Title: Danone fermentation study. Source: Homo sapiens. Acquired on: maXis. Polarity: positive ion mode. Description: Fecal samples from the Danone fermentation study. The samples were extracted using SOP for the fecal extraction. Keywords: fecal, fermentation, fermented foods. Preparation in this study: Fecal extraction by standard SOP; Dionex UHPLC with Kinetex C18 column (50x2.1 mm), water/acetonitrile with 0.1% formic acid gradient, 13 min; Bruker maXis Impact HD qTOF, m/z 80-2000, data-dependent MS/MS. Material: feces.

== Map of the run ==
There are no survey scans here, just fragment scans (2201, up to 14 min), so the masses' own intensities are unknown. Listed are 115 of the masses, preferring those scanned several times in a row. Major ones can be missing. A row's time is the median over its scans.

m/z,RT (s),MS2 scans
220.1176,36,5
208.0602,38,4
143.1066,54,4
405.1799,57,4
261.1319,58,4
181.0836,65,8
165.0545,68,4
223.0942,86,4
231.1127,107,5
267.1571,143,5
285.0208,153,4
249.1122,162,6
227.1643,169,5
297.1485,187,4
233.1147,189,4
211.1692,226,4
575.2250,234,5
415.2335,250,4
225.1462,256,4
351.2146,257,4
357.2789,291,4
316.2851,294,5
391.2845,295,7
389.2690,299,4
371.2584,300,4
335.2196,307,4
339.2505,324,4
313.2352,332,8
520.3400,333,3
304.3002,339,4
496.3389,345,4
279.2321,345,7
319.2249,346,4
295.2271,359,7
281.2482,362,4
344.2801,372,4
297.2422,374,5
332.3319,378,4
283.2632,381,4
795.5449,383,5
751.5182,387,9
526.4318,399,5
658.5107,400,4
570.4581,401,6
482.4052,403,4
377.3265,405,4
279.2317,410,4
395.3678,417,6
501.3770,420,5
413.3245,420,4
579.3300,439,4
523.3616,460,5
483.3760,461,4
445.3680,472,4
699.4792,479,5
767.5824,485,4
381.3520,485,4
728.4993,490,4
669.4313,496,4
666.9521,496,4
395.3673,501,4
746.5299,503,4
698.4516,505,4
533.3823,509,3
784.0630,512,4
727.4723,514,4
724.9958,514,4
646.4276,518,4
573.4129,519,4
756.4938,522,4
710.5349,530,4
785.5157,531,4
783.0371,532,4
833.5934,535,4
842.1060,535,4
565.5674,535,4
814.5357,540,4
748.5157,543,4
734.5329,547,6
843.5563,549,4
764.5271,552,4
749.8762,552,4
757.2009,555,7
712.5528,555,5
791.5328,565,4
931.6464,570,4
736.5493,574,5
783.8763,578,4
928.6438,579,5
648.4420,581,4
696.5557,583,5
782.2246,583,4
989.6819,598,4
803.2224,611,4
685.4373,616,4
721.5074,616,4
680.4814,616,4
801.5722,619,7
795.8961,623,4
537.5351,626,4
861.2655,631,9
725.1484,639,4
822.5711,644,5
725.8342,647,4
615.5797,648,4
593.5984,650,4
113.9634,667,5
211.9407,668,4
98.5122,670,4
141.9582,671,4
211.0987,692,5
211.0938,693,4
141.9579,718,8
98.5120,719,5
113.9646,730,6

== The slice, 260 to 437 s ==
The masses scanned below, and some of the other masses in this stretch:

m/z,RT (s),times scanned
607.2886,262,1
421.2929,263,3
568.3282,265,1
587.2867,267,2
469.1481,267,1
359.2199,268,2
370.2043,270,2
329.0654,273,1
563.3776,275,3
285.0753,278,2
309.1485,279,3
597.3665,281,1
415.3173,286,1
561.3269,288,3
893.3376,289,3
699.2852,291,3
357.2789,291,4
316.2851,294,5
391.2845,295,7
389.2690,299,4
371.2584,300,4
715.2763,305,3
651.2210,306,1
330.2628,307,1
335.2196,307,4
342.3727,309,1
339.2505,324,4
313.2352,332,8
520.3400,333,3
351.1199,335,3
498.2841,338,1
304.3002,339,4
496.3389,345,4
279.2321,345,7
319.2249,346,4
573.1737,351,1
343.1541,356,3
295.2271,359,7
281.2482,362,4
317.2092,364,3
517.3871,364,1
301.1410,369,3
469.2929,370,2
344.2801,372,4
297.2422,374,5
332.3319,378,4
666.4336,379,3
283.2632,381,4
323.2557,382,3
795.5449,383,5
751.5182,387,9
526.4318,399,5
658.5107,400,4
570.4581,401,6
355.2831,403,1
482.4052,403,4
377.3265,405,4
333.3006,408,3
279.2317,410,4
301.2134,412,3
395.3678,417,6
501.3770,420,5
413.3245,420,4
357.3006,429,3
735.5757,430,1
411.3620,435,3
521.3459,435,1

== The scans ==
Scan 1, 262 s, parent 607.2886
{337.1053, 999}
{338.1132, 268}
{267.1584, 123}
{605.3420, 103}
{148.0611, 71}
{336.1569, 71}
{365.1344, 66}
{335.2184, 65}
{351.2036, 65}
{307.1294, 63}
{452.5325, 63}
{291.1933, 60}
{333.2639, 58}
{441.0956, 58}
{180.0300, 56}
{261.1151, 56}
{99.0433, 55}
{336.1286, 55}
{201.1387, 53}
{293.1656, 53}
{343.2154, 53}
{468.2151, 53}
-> Tentative composition C33H44NaO9+. This scan alone may not settle the call. Estimated probability 0.68.
Annotated peaks: 338.1132: C18H19NaO5+•; 337.1053: C18H18NaO5+; 335.2184: C18H32NaO4+; 333.2639: C18H37O5+; 307.1294: C18H20NaO3+; 291.1933: C16H28NaO3+; 267.1584: C15H23O4+; 99.0433: C5H7O2+

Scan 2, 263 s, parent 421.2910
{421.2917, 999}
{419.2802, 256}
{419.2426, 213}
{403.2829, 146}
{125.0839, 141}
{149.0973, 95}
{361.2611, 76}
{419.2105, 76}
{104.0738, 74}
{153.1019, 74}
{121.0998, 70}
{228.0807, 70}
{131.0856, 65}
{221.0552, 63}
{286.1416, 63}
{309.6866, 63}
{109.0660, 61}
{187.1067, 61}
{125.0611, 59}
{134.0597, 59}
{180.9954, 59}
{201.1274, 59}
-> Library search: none. No confident formula. Low-mass fragments fit 153.1019 C8H13N2O+, 134.0597 C8H8NO+, 131.0856 C10H11+.

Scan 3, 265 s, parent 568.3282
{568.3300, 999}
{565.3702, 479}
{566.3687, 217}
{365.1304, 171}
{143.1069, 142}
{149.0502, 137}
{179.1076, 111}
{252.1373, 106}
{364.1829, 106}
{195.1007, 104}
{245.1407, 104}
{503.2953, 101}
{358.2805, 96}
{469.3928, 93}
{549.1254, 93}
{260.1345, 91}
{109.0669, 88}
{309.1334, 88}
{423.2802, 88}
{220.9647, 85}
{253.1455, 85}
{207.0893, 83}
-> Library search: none. No confident formula. Low-mass fragments fit 143.1069 C8H15O2+.

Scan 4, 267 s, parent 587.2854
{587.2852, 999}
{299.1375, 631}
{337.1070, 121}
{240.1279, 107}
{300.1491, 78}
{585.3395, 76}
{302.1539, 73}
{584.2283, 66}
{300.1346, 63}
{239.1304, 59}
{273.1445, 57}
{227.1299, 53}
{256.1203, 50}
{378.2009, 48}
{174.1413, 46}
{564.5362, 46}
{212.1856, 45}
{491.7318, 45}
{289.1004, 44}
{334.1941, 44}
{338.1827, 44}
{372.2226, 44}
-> Tentative composition C33H39N4O6+. This scan alone may not settle the call.

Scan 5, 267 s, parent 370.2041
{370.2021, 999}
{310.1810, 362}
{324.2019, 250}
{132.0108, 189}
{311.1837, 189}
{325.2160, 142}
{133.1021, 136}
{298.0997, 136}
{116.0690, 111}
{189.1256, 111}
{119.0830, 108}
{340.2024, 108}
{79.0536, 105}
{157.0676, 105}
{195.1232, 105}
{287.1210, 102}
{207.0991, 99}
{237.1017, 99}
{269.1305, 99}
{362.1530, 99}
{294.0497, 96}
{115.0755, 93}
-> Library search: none. No confident formula. Low-mass fragments fit 115.0755 C6H11O2+.

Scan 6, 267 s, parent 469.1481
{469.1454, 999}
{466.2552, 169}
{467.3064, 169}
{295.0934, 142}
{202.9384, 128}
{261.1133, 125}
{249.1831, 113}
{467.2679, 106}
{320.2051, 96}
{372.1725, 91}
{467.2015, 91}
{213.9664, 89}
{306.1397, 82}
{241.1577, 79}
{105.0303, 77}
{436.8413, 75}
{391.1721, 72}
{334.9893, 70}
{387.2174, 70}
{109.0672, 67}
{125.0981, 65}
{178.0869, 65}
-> Tentative composition C23H26NaO9+. This scan alone may not settle the call.

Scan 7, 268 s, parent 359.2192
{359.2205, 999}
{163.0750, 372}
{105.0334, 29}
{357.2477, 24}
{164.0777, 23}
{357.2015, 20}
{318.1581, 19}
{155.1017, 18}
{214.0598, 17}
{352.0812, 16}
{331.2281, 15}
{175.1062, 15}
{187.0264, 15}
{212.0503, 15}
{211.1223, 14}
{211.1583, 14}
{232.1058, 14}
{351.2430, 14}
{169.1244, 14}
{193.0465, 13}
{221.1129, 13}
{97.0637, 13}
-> Tentative composition C20H32NaO4+. Estimated probability 0.60.
Annotated peaks: 359.2205: C20H32NaO4+ (precursor); 163.0750: C10H11O2+; 105.0334: C7H5O+

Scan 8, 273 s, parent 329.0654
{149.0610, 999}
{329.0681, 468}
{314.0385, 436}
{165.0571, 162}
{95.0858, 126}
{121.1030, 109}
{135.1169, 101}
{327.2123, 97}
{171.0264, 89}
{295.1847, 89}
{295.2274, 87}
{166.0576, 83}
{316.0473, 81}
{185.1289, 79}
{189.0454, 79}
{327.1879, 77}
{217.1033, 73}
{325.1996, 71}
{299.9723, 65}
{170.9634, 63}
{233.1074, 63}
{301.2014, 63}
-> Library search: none. No confident formula. Low-mass fragments fit 95.0858 C7H11+.

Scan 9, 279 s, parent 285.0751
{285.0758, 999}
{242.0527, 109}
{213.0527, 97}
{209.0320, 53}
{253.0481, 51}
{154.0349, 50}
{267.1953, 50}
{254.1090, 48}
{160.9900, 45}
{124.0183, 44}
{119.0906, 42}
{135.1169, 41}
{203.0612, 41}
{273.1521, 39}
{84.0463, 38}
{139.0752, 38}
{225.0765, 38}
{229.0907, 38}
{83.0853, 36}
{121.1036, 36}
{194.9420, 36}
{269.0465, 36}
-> Tentative composition C16H13O5+. This scan alone may not settle the call.

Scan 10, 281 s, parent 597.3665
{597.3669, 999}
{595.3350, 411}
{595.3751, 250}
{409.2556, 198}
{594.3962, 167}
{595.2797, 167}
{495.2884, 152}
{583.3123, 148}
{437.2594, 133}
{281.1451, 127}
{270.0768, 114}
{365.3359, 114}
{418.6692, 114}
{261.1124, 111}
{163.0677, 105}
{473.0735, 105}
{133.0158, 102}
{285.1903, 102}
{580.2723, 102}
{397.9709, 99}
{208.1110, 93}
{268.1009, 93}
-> Tentative composition C33H49N4O6+. This scan alone may not settle the call.

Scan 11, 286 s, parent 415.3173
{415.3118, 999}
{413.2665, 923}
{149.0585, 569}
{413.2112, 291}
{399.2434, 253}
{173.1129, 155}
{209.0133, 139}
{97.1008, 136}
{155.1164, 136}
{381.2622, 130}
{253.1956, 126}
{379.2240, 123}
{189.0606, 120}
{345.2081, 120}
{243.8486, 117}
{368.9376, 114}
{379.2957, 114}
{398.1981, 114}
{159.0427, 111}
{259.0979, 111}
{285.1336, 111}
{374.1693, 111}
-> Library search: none. No confident formula. Neutral losses: 2 H2O to 379.2957. Low-mass fragments fit 97.1008 C7H13+.

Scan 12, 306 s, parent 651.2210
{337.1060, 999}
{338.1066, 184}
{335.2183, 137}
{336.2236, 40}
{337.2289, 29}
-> The ion is C36H36NaO10+. Estimated probability 0.98.
Annotated peaks: 337.1060: C20H17O5+

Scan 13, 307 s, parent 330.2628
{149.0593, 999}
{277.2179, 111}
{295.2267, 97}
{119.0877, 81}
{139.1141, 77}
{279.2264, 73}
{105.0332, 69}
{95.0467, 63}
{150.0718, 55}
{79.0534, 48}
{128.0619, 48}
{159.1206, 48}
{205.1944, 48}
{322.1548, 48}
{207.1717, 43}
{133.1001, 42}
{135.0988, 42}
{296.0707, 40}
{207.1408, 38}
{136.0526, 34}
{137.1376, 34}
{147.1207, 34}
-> The ion is C18H36NO4+. This scan alone may not settle the call. Estimated probability 0.96.
Annotated peaks: 295.2267: C18H31O3+ loss of H2O + NH3; 205.1944: C15H25+; 149.0593: C9H9O2+; 133.1001: C10H13+; 105.0332: C7H5O+; 79.0534: C6H7+

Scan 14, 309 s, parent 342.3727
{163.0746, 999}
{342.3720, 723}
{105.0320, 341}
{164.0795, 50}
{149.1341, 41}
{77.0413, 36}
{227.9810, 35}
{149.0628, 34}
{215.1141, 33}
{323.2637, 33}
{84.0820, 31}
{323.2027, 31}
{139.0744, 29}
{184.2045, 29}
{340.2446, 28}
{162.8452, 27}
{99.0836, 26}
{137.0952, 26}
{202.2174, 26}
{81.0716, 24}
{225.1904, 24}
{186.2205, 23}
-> Tentative composition C22H48NO+. This spectrum alone may not be enough to confirm it.

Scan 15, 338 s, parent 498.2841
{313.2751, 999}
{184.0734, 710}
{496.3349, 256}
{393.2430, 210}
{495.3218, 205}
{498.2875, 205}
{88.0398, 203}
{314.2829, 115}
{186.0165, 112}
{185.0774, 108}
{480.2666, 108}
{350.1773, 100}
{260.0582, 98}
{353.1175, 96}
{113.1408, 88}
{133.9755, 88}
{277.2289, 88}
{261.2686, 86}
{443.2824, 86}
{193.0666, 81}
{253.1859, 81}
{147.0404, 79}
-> The ion is C22H45NO9P+. This scan alone may not settle the call.

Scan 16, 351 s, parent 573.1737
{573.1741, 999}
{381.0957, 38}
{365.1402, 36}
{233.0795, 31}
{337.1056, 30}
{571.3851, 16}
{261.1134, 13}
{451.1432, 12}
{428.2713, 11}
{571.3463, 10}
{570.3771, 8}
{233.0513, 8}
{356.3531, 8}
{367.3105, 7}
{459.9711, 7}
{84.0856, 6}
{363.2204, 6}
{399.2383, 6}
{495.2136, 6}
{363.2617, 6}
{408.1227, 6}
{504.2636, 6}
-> Tentative composition C30H30NaO10+. This scan alone may not settle the call.

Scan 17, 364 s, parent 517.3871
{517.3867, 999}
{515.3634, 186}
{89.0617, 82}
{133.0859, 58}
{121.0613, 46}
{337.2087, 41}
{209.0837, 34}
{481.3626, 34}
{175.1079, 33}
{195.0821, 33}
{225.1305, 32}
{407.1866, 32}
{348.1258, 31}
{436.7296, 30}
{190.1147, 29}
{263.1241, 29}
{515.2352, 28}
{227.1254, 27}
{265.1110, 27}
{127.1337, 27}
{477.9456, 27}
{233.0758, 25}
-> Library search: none. No confident formula. Low-mass fragments fit 133.0859 C6H13O3+. Possible markers: 133.0859 (polyethylene glycol unit).

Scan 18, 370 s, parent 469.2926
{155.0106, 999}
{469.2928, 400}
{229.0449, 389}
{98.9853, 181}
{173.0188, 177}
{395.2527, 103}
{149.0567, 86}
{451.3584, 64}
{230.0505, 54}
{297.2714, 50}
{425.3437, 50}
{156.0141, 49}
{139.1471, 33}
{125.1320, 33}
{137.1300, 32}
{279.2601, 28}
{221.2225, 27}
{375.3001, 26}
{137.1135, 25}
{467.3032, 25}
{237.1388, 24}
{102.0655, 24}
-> Tentative composition C27H42NaO5+. Another ion of the same compound would help confirm this. Estimated probability 0.52.
Annotated peaks: 469.2928: C27H42NaO5+ (precursor); 149.0567: C7H10NaO2+

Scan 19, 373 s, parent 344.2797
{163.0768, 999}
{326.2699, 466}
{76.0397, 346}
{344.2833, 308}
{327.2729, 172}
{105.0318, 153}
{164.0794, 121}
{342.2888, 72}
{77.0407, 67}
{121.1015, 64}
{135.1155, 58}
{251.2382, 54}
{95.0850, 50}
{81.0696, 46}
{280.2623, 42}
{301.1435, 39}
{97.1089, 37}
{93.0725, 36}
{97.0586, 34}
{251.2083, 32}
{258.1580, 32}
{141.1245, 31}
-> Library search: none. No confident formula. Neutral losses: H2O to 326.2699. Low-mass fragments fit 121.1015 C9H13+, 76.0397 C2H6NO2+.

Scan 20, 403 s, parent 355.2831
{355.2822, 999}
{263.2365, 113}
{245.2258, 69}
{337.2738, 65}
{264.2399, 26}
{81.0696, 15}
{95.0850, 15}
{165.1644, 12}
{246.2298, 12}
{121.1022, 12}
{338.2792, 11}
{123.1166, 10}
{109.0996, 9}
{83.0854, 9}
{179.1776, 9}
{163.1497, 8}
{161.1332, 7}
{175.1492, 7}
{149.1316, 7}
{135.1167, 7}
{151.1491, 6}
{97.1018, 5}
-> Lipid MG 18:2 (C21H38O4, [M+H]+), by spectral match. Belongs to monoacylglycerol.
Annotated peaks: 355.2822: C21H39O4+ (precursor); 337.2738: C21H37O3+ loss of H2O; 263.2365: C18H31O+ loss of C3H8O3; 245.2258: C18H29+; 165.1644: C12H21+; 161.1332: C12H17+; 149.1316: C11H17+; 135.1167: C10H15+; 123.1166: C9H15+; 97.1018: C7H13+; 95.0850: C7H11+; 83.0854: C6H11+; 81.0696: C6H9+

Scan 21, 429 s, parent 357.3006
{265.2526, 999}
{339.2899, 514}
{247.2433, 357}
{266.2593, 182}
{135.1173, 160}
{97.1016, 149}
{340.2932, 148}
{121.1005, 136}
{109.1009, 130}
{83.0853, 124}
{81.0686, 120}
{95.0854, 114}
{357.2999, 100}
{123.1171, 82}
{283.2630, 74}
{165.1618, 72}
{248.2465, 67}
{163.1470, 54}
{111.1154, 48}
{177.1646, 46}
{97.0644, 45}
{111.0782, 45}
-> [M+H]+ of MG 18:1, C21H40O4; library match, given at the level the spectrum supports. The chain is known only by its carbons and double bonds.
Annotated peaks: 357.2999: C21H41O4+ (precursor); 339.2899: C21H39O3+ loss of H2O; 283.2630: C18H35O2+ loss of C3H6O2; 265.2526: C18H33O+ loss of C3H8O3; 177.1646: C13H21+; 135.1173: C10H15+; 123.1171: C9H15+; 121.1005: C9H13+; 109.1009: C8H13+; 97.1016: C7H13+; 97.0644: C6H9O+; 95.0854: C7H11+; 83.0853: C6H11+

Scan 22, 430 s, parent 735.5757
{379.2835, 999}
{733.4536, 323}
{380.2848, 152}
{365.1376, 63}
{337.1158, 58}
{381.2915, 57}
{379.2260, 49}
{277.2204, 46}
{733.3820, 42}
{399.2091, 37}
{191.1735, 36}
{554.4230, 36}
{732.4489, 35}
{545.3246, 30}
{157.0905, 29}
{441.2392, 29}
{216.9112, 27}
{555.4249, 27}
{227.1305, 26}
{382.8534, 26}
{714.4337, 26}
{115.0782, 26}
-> Appears at about the same time as scan 21, and the two masses fit one molecule, C21H40O4, as [M+H]+ there and [2M+Na]+ here. That would make the ion C42H80NaO8+.
Annotated peaks: 379.2835: C23H39O4+

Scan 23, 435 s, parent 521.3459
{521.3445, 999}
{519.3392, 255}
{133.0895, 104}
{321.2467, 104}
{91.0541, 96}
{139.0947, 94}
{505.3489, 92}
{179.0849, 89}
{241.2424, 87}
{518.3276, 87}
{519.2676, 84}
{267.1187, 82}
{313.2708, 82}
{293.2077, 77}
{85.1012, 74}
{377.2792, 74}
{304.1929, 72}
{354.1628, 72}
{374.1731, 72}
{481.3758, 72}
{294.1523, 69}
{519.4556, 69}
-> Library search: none. No confident formula. Low-mass fragments fit 91.0541 C7H7+, 85.1012 C6H13+. Possible markers: 91.0541 (benzyl or tropylium).

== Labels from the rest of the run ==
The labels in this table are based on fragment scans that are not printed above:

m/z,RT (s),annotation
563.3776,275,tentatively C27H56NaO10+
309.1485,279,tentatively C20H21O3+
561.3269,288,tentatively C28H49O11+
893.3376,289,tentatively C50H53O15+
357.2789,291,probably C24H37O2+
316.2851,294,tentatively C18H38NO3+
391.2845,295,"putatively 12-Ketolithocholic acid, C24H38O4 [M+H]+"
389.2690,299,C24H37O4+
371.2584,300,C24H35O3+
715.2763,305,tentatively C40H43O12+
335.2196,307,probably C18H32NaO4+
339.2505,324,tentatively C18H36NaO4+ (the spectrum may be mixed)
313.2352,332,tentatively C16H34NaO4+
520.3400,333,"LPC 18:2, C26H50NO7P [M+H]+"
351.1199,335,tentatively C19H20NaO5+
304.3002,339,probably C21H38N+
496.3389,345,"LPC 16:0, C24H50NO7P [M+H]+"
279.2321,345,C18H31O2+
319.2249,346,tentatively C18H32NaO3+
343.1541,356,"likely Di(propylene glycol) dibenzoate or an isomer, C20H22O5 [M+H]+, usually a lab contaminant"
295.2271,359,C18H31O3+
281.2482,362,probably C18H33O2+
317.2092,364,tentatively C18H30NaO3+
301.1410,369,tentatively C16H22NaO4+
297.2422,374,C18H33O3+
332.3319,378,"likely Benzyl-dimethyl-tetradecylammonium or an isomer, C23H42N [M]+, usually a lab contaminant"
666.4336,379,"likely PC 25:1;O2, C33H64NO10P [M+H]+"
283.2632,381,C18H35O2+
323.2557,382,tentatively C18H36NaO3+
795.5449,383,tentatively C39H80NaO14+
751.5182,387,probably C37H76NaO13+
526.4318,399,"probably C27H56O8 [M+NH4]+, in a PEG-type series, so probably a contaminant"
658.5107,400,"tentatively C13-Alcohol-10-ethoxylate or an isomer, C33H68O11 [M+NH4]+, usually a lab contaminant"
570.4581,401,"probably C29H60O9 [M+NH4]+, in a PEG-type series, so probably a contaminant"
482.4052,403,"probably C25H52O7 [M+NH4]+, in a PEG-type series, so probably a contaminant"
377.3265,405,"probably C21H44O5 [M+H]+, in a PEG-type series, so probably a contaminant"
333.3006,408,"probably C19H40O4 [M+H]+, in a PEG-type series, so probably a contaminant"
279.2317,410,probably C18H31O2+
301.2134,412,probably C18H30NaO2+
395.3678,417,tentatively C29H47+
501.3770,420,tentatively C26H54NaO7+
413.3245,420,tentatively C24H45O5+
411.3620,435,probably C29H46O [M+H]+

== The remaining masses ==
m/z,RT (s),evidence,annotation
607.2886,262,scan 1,tentatively C33H44NaO9+
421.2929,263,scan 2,unassigned
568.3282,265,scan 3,unassigned
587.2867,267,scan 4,tentatively C33H39N4O6+
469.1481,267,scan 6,tentatively C23H26NaO9+
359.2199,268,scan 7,tentatively C20H32NaO4+
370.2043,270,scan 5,unassigned
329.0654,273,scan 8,unassigned
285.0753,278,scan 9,tentatively C16H13O5+
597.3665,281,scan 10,tentatively C33H49N4O6+
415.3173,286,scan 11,unassigned
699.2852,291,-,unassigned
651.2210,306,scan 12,C36H36NaO10+
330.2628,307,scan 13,probably C18H36NO4+
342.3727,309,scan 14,tentatively C22H48NO+
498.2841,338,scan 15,probably C22H45NO9P+
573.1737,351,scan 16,tentatively C30H30NaO10+
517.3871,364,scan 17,unassigned
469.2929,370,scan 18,tentatively C27H42NaO5+
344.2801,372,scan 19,unassigned
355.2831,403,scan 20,"putatively MG 18:2, C21H38O4 [M+H]+"
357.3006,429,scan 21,"putatively MG 18:1, C21H40O4 [M+H]+"
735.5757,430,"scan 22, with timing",probably [2M+Na]+ of the molecule that gives 357.3006 (putatively MG 18:1)
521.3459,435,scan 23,unassigned

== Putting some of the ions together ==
- At 429 s, 2 masses probably come from one molecule, putatively MG 18:1 (C21H40O4): 357.3006 [M+H]+ and 735.5757 [2M+Na]+.